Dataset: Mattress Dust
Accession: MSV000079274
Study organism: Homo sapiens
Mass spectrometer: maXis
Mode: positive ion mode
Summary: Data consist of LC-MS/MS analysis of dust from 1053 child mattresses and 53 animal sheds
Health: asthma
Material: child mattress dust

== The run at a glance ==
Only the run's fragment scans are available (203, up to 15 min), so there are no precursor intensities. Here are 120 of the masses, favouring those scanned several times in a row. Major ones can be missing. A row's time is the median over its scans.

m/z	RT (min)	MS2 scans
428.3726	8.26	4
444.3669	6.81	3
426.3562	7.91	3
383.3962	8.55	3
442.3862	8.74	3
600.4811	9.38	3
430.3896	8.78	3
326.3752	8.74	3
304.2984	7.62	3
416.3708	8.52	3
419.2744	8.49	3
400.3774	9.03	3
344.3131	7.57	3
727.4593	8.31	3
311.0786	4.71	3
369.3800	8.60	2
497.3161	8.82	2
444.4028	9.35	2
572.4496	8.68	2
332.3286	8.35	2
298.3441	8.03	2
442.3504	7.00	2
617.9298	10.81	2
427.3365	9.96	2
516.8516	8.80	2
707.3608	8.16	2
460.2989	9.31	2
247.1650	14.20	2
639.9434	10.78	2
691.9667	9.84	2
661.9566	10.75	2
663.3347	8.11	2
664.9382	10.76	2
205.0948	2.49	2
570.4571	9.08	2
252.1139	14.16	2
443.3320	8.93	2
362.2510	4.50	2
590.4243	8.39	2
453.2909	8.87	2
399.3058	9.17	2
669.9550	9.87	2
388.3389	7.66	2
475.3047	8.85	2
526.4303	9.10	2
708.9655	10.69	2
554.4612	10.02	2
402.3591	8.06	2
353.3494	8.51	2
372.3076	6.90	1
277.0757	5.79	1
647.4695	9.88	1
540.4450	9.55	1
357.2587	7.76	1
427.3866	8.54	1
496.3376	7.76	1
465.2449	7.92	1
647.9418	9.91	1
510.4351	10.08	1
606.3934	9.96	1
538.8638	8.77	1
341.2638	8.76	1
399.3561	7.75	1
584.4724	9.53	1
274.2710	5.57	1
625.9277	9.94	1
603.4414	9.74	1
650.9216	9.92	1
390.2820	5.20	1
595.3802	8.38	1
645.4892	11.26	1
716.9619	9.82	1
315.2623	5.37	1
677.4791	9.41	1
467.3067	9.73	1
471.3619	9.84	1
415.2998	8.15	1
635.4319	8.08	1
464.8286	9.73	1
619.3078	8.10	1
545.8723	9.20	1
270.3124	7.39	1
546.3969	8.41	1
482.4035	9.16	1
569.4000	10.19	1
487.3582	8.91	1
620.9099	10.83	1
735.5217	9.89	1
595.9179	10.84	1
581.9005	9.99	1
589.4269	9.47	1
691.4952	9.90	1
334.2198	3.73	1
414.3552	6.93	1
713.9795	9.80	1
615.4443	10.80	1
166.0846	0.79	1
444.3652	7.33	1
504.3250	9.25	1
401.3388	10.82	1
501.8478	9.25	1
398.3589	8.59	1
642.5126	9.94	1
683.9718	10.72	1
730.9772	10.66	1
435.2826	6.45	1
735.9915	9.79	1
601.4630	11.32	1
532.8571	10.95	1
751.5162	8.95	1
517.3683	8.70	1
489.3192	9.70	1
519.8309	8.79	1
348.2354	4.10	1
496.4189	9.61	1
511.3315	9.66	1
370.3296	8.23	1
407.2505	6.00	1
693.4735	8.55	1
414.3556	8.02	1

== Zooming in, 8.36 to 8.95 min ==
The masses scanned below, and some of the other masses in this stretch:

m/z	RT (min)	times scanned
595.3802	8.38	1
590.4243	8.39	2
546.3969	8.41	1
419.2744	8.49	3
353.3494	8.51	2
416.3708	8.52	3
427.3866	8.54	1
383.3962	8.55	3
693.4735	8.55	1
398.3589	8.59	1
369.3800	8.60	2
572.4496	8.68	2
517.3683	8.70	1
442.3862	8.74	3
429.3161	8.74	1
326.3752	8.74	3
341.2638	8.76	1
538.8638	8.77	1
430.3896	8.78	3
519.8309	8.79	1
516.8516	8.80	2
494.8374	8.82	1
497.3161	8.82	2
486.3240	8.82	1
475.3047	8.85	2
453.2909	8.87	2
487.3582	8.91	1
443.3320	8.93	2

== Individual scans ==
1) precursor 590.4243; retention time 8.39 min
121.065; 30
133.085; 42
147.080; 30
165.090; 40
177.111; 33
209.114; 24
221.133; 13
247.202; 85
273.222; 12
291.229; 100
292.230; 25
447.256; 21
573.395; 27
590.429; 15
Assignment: Tentatively CCCCCCCCCc1ccc(OCCOCCOCCOCCOCCOCCOCCOCCO)cc1 or a related isomer (C31H56O9, [M+NH4]+).
Chance of each structure for C31H56O9 [M+NH4]+:
  CCCCCCC(C)(C)c1ccc(OCCOCCOCCOCCOCCOCCOCCOCCO)cc1, p=19%
  CCCCCCCCCc1ccc(OCCOCCOCCOCCOCCOCCOCCOCCO)cc1, p=19%
  not listed, p=62%
Assigned peaks:
  121.065 = C8H9O+
  147.080 = C10H11O+
  165.090 = C10H13O2+
  221.133 = C17H17+
  273.222 = C19H29O+
  291.229 = C19H31O2+
  447.256 = C22H39O9+
  573.395 = C31H57O9+
  590.429 = precursor

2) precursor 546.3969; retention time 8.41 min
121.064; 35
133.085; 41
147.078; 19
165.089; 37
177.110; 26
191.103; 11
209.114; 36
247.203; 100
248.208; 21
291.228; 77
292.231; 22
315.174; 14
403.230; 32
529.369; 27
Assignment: Ion C29H56NO8+, likely [M+NH4]+ of C29H52O8; structure open. Another ion of the same compound would help confirm this.
Assigned peaks:
  121.064 = C8H9O+
  165.089 = C10H13O2+
  247.203 = C17H27O+
  291.228 = C19H31O2+
  403.230 = C20H35O8+
  529.369 = C29H53O8+

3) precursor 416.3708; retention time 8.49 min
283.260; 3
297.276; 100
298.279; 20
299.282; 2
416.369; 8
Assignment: Best ion formula, uncertain: C24H50NO4+.
Chance of each structure for C24H50NO4 [M]+:
  CCCCCCCCCCCCCCCCC(=O)OCC[N+](C)(CCO)CCO (in silico), p=11%
  not listed, p=89%
Assigned peaks:
  297.276 = C19H37O2+
  416.369 = precursor

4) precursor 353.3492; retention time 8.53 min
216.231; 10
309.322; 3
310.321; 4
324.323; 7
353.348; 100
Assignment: Best ion formula, uncertain: C22H45N2O+. A better scan would help confirm this.
Assigned peaks:
  216.231 = C13H30NO+
  324.323 = C21H42NO+

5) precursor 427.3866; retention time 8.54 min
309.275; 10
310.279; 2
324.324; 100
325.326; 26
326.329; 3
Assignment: Tentatively carboxymethyl-dimethyl-[3-(octadecanoylamino)propyl]azanium, CCCCCCCCCCCCCCCCCC(=O)NCCC[N+](C)(C)CC(=O)[O-] or a related isomer (C25H50N2O3, [M+H]+).
Assigned peaks:
  309.275 = C20H37O2+
  324.324 = C21H42NO+

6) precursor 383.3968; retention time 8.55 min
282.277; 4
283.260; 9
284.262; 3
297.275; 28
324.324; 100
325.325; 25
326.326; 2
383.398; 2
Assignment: Tentatively trimethyl-[3-(octadecanoylamino)propyl]azanium, CCCCCCCCCCCCCCCCCC(=O)NCCC[N+](C)(C)C or a related isomer (C24H51N2O, [M]+).
Chance of each structure for C24H51N2O [M]+:
  trimethyl-[3-(octadecanoylamino)propyl]azanium, CCCCCCCCCCCCCCCCCC(=O)NCCC[N+](C)(C)C, p=42%
  trimethyl-[2-[methyl(octadecanoyl)amino]ethyl]azanium, CCCCCCCCCCCCCCCCCC(=O)N(C)CC[N+](C)(C)C, p=4%
  not listed, p=54%
Assigned peaks:
  282.277 = C18H36NO+
  324.324 = C21H42NO+
  383.398 = precursor

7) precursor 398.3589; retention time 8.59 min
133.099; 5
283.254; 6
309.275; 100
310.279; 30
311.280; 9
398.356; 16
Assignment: Composition C24H48NO3+; not identified further. A better scan would help confirm this. Some main peaks are unassigned, so the spectrum may be mixed.

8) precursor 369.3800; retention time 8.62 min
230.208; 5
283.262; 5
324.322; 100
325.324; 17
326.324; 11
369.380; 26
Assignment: Composition C23H49N2O+; not identified further. A better scan would help confirm this. Some main peaks are unassigned, so the spectrum may be mixed.

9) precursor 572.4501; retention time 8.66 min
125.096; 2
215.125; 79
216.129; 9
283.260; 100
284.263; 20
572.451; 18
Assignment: Best ion formula, uncertain: C32H62NO7+.
Chance of each structure for C32H62NO7 [M]+:
  CCCCCCCCCCCCCCCC(=O)OCC[N+](C)(CCO)CCOC(=O)CCCCCCCC(=O)O (in silico), p=14%
  not listed, p=86%
Assigned peaks:
  215.125 = C11H19O4+
  283.260 = C18H35O2+
  572.451 = precursor

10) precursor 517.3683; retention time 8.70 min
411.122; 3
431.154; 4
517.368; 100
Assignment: Best ion formula, uncertain: C26H54NaO8+. Another ion of the same compound would help confirm this.

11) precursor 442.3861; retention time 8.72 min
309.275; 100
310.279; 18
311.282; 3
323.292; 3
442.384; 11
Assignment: Best ion formula, uncertain: C26H52NO4+. A better scan would help confirm this.
Assigned peaks:
  309.275 = C20H37O2+
  442.384 = precursor

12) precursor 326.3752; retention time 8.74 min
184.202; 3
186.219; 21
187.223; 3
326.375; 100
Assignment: Composition C22H48N+; not identified further. A better scan would help confirm this.

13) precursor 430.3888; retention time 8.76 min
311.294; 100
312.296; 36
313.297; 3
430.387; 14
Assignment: Tentatively bis(2-hydroxyethyl)-methyl-(2-octadecanoyloxyethyl)azanium, CCCCCCCCCCCCCCCCCC(=O)OCC[N+](C)(CCO)CCO or a related isomer (C25H52NO4, [M]+).
Assigned peaks:
  311.294 = C20H39O2+
  430.387 = precursor

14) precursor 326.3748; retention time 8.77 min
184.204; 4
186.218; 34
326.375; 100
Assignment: Composition C22H48N+; not identified further. A better scan would help confirm this.

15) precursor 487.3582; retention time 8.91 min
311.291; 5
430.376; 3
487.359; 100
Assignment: Ion C25H52NaO7+, likely [M+Na]+ of C25H52O7; structure open. Another ion of the same compound would help confirm this.
Assigned peaks:
  311.291 = C20H39O2+
  487.359 = precursor

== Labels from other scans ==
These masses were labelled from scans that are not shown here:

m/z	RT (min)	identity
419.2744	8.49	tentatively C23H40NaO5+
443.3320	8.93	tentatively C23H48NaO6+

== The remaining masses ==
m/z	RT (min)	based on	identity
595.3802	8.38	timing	probably [M+Na]+ of the molecule that gives 590.4243 (tentatively CCCCCCCCCc1ccc(OCCOCCOCCOCCOCCOCCOCCOCCO)cc1 or an isomer), usually a lab contaminant
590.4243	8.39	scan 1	tentatively CCCCCCCCCc1ccc(OCCOCCOCCOCCOCCOCCOCCOCCO)cc1 or an isomer, C31H56O9 [M+NH4]+, usually a lab contaminant
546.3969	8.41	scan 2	probably C29H52O8 [M+NH4]+
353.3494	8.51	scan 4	tentatively C22H45N2O+
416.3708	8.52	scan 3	tentatively C24H50NO4+
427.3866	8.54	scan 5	tentatively carboxymethyl-dimethyl-[3-(octadecanoylamino)propyl]azanium or an isomer, C25H50N2O3 [M+H]+, usually a lab contaminant
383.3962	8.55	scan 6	tentatively trimethyl-[3-(octadecanoylamino)propyl]azanium or an isomer, C24H51N2O [M]+
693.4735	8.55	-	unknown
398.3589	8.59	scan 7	probably C24H48NO3+ (the spectrum may be mixed)
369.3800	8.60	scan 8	probably C23H49N2O+ (the spectrum may be mixed)
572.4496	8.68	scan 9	tentatively C32H62NO7+
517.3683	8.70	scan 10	tentatively C26H54NaO8+
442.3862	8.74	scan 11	tentatively C26H52NO4+
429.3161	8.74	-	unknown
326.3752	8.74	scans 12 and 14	probably C22H48N+
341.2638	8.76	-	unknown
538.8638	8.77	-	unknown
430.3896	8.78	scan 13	tentatively bis(2-hydroxyethyl)-methyl-(2-octadecanoyloxyethyl)azanium or an isomer, C25H52NO4 [M]+, usually a lab contaminant
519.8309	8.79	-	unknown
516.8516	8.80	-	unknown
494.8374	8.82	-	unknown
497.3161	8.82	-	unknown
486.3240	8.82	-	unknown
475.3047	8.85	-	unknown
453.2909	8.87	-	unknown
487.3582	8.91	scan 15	probably C25H52O7 [M+Na]+

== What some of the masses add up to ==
- At 8.39 min, 2 masses probably come from one molecule, tentatively CCCCCCCCCc1ccc(OCCOCCOCCOCCOCCOCCOCCOCCO)cc1 or an isomer (C31H56O9), usually a lab contaminant: 590.4243 [M+NH4]+ and 595.3802 [M+Na]+.